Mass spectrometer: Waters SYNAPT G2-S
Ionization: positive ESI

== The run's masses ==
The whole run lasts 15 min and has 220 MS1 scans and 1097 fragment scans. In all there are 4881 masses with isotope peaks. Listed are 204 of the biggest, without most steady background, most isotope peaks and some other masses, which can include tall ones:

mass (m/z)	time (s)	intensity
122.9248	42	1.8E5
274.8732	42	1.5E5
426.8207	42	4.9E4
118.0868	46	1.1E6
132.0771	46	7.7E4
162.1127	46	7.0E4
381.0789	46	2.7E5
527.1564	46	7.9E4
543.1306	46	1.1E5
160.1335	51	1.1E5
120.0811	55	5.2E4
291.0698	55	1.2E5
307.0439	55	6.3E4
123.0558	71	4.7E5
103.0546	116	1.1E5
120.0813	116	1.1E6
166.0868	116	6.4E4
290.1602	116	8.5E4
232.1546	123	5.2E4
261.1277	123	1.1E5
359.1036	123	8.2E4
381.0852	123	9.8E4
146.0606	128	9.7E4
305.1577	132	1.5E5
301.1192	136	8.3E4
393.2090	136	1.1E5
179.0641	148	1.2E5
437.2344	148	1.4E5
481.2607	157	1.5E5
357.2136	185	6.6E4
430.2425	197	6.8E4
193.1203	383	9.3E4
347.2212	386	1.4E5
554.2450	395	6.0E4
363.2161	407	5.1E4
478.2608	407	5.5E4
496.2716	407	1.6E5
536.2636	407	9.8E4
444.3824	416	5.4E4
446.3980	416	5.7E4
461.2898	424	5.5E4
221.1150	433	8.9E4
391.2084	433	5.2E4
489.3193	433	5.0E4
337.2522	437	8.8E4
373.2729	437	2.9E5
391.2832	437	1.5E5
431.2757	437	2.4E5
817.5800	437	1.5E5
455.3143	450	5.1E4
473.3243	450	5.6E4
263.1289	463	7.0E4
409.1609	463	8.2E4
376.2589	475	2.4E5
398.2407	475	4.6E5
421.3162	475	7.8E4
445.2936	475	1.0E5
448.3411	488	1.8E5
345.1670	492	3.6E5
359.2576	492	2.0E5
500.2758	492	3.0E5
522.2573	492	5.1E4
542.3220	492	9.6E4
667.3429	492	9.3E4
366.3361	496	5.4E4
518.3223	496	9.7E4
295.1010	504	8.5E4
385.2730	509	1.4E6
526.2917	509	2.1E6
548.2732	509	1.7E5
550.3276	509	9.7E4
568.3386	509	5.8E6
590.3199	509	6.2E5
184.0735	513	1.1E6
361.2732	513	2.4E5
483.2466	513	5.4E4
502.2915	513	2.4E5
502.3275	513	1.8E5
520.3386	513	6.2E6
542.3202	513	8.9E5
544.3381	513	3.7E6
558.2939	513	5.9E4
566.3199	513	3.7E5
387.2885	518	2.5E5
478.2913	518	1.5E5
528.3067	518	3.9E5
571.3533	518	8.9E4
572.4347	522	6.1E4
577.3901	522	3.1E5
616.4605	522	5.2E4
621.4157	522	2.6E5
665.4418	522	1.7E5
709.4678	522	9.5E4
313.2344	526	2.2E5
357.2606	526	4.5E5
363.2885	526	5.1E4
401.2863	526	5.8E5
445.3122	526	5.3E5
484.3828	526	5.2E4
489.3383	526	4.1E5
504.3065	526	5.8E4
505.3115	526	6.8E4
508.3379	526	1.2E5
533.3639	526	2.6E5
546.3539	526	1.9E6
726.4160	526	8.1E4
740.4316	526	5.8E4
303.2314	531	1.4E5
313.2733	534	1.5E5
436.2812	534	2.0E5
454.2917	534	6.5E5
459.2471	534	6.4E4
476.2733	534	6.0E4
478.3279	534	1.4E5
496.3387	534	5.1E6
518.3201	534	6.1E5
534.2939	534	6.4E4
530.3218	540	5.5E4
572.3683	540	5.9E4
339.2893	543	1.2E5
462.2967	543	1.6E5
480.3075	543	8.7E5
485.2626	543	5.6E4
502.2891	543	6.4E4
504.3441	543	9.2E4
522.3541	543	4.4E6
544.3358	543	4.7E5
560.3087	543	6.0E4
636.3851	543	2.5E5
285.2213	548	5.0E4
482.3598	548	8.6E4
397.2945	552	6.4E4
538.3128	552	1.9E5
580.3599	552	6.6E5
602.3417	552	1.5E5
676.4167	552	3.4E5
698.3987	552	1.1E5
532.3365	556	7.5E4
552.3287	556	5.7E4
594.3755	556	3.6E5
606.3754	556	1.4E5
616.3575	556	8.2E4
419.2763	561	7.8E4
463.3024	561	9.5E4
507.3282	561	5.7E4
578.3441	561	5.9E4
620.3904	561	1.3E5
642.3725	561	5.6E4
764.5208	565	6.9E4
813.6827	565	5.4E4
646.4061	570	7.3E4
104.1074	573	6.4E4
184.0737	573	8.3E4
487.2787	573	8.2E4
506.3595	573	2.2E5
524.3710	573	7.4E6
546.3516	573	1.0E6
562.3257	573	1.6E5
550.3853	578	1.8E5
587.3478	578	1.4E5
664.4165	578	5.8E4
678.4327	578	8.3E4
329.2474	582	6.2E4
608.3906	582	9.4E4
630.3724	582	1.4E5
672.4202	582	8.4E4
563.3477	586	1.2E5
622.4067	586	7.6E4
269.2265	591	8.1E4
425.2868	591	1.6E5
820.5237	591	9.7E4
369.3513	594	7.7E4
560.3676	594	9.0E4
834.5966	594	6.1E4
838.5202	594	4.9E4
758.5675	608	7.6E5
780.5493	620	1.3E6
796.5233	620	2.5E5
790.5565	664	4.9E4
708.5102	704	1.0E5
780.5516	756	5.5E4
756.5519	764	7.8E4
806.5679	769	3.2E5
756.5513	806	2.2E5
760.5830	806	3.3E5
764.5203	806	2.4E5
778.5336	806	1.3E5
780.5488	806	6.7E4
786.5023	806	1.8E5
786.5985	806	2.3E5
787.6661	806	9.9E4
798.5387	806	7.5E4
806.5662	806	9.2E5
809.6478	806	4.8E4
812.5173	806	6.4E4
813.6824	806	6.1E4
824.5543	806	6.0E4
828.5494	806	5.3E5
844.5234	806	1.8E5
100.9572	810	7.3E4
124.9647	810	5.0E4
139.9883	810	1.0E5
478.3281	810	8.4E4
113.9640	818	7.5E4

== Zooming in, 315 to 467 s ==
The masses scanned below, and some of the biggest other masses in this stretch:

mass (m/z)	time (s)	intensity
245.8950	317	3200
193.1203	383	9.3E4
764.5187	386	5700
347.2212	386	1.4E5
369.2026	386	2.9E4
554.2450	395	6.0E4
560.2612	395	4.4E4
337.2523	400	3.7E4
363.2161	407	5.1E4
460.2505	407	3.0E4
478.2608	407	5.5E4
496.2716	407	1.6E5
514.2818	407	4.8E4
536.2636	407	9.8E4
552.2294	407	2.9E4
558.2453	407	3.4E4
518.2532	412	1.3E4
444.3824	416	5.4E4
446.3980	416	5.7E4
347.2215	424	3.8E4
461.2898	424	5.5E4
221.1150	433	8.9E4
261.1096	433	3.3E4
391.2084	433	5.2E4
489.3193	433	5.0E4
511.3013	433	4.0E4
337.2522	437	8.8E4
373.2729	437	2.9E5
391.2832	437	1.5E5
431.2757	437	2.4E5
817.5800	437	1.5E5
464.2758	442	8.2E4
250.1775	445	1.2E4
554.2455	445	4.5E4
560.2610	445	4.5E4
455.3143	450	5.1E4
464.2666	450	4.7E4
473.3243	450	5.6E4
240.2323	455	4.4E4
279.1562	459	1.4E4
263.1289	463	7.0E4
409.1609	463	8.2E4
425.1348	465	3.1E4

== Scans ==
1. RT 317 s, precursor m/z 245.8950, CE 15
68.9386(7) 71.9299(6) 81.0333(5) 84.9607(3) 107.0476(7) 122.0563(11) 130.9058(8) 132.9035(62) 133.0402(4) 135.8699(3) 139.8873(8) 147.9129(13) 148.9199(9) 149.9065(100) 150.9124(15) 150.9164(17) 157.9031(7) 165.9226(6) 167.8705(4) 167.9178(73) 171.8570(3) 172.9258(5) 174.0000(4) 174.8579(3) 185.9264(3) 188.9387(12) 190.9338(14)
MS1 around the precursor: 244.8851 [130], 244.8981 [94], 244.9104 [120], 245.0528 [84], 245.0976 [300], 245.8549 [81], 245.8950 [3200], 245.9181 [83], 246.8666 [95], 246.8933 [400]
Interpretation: Reads as inorganic or metal-containing ion. (p = 0.80)

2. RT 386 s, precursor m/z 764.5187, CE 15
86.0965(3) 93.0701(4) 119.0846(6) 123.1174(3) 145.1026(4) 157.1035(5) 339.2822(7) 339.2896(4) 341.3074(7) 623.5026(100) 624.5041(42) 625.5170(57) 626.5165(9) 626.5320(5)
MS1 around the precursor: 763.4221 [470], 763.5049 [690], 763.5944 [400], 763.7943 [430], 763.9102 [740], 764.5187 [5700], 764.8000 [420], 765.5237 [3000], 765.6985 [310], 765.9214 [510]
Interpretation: Composition C43H75NO8P+; not identified further. The spectrum may be mixed.

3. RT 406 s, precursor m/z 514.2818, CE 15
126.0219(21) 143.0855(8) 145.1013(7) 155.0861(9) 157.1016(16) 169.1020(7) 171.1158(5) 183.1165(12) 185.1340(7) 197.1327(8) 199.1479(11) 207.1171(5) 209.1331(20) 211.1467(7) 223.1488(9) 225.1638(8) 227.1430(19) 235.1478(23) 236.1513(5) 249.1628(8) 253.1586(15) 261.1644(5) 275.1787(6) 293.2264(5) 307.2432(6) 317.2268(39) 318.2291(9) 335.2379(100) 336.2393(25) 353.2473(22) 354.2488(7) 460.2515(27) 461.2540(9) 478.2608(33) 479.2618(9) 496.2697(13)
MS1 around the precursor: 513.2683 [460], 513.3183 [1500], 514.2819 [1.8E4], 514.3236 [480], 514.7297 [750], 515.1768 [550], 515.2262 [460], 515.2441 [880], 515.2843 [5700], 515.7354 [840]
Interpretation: C26H44NO7S+; most likely C26H43NO7S as [M+H]+. No structure assigned. (p = 0.90).
Peak formulas, by exact mass: 460.2515 C26H38NO4S+ (loss of 3 H2O); 335.2379 C24H31O+; 317.2268 C24H29+; 307.2432 C23H31+; 261.1644 C20H21+; 253.1586 C18H21O+; 227.1430 C16H19O+; 225.1638 C17H21+; 223.1488 C17H19+; 209.1331 C16H17+; 207.1171 C16H15+; 199.1479 C15H19+; 197.1327 C15H17+; 185.1340 C14H17+; 183.1165 C14H15+; 169.1020 C13H13+; 157.1016 C12H13+; 155.0861 C12H11+; 145.1013 C11H13+; 143.0855 C11H11+; 126.0219 C2H8NO3S+
Structure candidates for C26H43NO7S [M+H]+, most likely first: 7-oxo-taurodeoxycholate, CC(CCC(=O)NCCS(=O)(=O)O)C1CCC2C3C(=O)CC4CC(O)CCC4(C)C3CC(O)C12C 50%; CC(CCC(=O)NCCS(=O)(=O)O)C1CCC23C4C(CC(O)C12C)C1(C)CCC(O)CC1CC43O 4%; not listed 46%

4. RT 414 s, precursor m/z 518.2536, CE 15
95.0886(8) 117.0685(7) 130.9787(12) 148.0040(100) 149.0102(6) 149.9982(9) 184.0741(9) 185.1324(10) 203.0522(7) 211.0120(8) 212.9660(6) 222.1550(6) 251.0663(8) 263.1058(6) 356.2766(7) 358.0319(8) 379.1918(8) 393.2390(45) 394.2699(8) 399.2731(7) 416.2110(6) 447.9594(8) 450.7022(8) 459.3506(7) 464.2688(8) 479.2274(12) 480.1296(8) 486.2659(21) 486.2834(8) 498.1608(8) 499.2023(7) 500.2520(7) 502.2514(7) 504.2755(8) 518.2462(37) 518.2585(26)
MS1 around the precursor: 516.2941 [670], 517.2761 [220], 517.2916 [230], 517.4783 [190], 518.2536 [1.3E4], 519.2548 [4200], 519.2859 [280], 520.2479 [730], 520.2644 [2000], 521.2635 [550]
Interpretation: Composition C26H41NNaO6S+; not identified further. (p = 0.95). Likely class: Steroids and steroid derivatives.
Peak formulas, by exact mass: 518.2585 C26H41NNaO6S+ (precursor); 486.2834 C26H41NNaO6+ (loss of S); 416.2110 C20H34NO6S+; 379.1918 C19H32NaO4S+; 203.0522 C12H11OS+; 185.1324 C14H17+; 149.9982 C5H5NNaOS+; 130.9787 C2H4NaO3S+

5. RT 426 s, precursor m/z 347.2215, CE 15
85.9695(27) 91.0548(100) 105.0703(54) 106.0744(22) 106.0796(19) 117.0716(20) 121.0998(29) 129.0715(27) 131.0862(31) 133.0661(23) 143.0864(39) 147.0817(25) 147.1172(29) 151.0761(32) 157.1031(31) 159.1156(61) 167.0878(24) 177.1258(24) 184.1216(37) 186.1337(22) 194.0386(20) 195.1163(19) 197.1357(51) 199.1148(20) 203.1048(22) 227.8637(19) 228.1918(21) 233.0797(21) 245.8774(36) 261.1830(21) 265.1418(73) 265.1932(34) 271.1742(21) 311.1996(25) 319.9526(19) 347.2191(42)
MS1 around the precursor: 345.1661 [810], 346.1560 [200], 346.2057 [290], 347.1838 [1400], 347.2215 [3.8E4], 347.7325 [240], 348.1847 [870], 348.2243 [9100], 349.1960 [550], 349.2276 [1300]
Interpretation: No formula scored well. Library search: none.

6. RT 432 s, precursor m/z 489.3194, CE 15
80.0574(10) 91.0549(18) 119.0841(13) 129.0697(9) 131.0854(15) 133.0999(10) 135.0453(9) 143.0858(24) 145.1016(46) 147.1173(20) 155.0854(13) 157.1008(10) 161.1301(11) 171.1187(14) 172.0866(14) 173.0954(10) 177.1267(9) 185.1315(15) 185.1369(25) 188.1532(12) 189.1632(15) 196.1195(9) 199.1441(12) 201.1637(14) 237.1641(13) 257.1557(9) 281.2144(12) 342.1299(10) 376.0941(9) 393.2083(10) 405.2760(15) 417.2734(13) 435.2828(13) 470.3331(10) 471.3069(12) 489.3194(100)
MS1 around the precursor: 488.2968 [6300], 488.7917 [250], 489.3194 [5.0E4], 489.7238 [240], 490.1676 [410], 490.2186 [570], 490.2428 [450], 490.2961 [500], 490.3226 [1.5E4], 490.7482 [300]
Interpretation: No formula scored well. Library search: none.

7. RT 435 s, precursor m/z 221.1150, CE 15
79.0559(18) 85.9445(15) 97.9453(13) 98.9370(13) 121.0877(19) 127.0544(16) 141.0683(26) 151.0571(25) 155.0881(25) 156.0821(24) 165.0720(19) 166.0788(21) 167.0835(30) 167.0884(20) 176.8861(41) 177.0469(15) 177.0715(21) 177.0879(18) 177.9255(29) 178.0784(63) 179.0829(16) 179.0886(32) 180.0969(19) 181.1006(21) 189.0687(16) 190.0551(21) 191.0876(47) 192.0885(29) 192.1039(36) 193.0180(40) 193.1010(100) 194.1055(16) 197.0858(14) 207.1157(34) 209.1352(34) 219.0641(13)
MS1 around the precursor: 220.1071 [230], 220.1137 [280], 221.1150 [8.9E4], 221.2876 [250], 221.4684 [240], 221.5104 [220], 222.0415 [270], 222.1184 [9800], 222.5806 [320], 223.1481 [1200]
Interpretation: Losses from the precursor: 3 H2O to 167.0835. No formula scored well. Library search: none.

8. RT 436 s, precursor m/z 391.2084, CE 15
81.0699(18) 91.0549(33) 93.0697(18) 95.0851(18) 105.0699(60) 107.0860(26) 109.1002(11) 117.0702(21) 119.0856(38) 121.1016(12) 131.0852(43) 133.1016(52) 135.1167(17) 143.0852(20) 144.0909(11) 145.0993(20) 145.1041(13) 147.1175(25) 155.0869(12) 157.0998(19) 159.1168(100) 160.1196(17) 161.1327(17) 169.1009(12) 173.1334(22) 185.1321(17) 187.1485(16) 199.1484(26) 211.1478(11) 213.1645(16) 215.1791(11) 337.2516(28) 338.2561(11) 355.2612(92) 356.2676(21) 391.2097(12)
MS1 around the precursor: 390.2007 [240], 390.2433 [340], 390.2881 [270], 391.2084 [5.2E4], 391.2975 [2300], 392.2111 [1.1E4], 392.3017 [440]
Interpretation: Best ion formula, uncertain: C20H32NaO6+. A better scan would help confirm this. (p = 0.78).
Peak formulas, by exact mass: 391.2097 C20H32NaO6+ (precursor); 215.1791 C16H23+; 213.1645 C16H21+; 199.1484 C15H19+; 187.1485 C14H19+; 185.1321 C14H17+; 173.1334 C13H17+; 169.1009 C13H13+; 161.1327 C12H17+; 159.1168 C12H15+; 155.0869 C12H11+; 147.1175 C11H15+; 143.0852 C11H11+; 135.1167 C10H15+; 133.1016 C10H13+; 131.0852 C10H11+; 121.1016 C9H13+; 119.0856 C9H11+; 117.0702 C9H9+; 107.0860 C8H11+; 105.0699 C8H9+; 95.0851 C7H11+; 93.0697 C7H9+; 91.0549 C7H7+; 81.0699 C6H9+

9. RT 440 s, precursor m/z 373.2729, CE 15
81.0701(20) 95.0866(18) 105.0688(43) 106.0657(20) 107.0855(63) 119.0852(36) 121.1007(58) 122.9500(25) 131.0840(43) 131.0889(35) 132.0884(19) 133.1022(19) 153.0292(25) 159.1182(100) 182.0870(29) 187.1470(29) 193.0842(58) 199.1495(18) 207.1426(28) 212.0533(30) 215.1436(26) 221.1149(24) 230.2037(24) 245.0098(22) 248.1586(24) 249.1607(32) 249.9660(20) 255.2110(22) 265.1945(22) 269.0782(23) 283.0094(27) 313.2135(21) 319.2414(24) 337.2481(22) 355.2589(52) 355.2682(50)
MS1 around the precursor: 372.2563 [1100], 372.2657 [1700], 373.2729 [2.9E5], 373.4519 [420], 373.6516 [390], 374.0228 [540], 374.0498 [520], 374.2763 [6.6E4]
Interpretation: Best ion formula, uncertain: C24H37O3+. A better scan would help confirm this.

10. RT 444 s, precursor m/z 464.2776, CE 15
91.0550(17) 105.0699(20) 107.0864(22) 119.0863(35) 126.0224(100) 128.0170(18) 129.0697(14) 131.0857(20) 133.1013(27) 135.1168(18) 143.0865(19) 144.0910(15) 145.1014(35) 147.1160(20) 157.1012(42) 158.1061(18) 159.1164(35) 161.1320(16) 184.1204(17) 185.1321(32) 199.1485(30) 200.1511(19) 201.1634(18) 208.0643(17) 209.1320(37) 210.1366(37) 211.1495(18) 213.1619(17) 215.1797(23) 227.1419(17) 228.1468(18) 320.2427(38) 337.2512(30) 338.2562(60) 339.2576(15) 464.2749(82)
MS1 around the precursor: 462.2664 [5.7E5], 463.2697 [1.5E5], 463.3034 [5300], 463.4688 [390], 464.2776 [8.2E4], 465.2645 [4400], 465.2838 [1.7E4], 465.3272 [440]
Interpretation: Candidate ion formulas, none certain: C21H42N3O6S+, score 0.14. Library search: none.

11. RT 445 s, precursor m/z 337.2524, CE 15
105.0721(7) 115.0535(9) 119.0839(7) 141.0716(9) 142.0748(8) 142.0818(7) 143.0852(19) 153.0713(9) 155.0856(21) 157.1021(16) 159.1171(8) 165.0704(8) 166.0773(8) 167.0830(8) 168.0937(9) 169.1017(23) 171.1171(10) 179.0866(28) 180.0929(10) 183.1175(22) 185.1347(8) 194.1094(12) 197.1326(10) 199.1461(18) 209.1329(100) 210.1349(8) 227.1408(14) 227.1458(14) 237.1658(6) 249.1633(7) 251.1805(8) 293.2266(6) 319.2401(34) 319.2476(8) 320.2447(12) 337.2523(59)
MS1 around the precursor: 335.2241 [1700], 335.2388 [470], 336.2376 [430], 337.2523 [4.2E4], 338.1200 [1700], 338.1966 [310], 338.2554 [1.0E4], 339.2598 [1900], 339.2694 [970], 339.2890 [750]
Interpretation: Likely calcium adduct ion: CaC18H37N2O+. (p = 0.56)

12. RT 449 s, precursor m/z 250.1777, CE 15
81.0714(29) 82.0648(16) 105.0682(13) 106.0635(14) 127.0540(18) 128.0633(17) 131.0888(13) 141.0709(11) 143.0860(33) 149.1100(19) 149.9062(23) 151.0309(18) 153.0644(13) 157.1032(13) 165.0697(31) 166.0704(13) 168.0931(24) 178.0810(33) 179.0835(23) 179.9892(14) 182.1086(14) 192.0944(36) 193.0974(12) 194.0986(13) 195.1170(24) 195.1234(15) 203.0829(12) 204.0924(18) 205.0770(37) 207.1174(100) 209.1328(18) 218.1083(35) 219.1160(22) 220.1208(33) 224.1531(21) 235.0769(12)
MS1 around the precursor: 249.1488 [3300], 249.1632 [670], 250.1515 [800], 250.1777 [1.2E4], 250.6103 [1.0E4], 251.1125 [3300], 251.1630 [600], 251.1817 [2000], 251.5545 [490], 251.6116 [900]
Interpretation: No formula scored well. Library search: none. The spectrum may be mixed.

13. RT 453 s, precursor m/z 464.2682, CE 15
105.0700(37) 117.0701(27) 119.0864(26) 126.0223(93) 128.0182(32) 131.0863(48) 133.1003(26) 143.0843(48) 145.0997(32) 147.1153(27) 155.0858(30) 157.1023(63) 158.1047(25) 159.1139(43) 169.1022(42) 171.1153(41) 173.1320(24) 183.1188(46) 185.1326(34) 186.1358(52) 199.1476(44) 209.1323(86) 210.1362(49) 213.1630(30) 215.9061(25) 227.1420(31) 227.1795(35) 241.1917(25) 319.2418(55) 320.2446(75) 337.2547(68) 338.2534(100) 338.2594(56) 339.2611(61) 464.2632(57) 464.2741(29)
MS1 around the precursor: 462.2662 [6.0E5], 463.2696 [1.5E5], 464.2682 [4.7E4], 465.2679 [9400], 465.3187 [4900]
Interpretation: No formula scored well. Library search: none.

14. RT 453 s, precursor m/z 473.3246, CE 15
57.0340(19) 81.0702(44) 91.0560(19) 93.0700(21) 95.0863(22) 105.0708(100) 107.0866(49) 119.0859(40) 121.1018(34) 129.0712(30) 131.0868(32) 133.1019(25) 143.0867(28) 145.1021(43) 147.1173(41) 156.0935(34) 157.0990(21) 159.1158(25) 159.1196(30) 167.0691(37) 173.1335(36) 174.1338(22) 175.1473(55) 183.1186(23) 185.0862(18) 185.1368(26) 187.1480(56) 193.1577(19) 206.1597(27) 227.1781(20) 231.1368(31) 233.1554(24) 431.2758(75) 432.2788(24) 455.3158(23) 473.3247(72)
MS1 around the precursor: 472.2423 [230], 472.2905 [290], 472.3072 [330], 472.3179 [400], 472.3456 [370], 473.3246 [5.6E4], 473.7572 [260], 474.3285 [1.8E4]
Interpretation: Losses from the precursor: H2O to 455.3158. No formula scored well. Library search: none.

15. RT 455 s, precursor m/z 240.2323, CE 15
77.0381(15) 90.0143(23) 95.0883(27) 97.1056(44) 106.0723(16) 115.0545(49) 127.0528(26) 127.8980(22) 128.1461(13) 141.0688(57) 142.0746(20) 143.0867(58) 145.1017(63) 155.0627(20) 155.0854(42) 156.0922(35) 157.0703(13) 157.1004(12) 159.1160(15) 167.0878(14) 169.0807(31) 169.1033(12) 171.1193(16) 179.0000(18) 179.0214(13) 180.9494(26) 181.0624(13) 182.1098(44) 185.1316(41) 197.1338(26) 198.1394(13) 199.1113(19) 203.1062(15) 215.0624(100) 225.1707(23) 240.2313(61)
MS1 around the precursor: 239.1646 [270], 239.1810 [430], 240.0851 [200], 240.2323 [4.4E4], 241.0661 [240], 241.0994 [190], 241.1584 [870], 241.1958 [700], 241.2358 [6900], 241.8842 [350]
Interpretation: Composition C15H30NO+; not identified further. May be an in-source fragment. Some main peaks are unassigned, so the spectrum may be mixed.

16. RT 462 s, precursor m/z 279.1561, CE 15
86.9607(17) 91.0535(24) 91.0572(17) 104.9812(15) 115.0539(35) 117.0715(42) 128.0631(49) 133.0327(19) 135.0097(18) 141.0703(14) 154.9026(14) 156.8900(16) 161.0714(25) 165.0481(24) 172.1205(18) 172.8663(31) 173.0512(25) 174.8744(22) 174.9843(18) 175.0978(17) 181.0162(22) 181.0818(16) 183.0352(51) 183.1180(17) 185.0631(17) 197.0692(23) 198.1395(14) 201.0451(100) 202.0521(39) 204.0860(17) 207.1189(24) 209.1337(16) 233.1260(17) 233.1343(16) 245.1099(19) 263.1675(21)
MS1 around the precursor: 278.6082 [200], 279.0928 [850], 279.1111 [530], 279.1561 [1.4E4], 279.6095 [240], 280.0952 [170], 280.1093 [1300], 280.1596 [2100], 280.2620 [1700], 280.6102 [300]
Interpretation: No formula scored well. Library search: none.

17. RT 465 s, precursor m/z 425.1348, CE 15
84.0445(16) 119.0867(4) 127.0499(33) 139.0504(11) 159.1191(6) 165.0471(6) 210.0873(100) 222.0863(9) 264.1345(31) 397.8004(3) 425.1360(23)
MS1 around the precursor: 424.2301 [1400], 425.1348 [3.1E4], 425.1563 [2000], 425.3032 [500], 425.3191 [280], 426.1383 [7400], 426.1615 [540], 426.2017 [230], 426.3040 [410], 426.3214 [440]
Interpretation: No formula scored well. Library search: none.

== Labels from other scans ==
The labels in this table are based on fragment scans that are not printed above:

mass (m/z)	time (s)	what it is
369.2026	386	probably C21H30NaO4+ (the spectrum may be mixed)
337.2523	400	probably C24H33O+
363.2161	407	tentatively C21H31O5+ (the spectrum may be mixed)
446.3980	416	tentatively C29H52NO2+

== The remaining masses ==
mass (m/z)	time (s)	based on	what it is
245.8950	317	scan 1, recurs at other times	probably an inorganic or metal-containing ion (perhaps background, or a peak's tail)
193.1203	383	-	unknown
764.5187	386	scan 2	probably C43H75NO8P+ (the spectrum may be mixed)
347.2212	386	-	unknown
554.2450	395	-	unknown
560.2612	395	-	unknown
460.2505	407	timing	probably an in-source fragment of the molecule that gives 514.2818 (C26H43NO7S)
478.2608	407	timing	probably [M+H-2H2O]+ of the molecule that gives 514.2818 (C26H43NO7S)
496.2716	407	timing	probably [M+H-H2O]+ of the molecule that gives 514.2818 (C26H43NO7S)
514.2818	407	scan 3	probably C26H43NO7S [M+H]+
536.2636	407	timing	probably [M+Na]+ of the molecule that gives 514.2818 (C26H43NO7S)
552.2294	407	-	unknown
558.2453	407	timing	probably [M+2Na-H]+ of the molecule that gives 514.2818 (C26H43NO7S)
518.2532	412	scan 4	C26H41NNaO6S+
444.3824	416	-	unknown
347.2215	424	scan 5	unknown
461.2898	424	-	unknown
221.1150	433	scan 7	unknown
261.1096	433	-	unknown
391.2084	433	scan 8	tentatively C20H32NaO6+
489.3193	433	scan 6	unknown
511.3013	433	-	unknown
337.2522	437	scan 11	probably a calcium adduct ion
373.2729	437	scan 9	tentatively C24H37O3+
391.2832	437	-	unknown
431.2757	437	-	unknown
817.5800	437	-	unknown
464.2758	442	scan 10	unknown
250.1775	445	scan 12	unknown
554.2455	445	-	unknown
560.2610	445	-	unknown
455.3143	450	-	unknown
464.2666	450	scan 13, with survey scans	probably an isotope peak of 462.2663
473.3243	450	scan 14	unknown
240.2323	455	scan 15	probably C15H30NO+ (the spectrum may be mixed)
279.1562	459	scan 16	unknown
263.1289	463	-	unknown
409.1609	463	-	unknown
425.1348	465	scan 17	unknown

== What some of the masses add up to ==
- At 407 s, 6 masses probably come from one molecule, C26H43NO7S: 514.2818 [M+H]+, 536.2636 [M+Na]+, 496.2716 [M+H-H2O]+, 478.2608 [M+H-2H2O]+, 558.2453 [M+2Na-H]+ and 460.2505 fragment.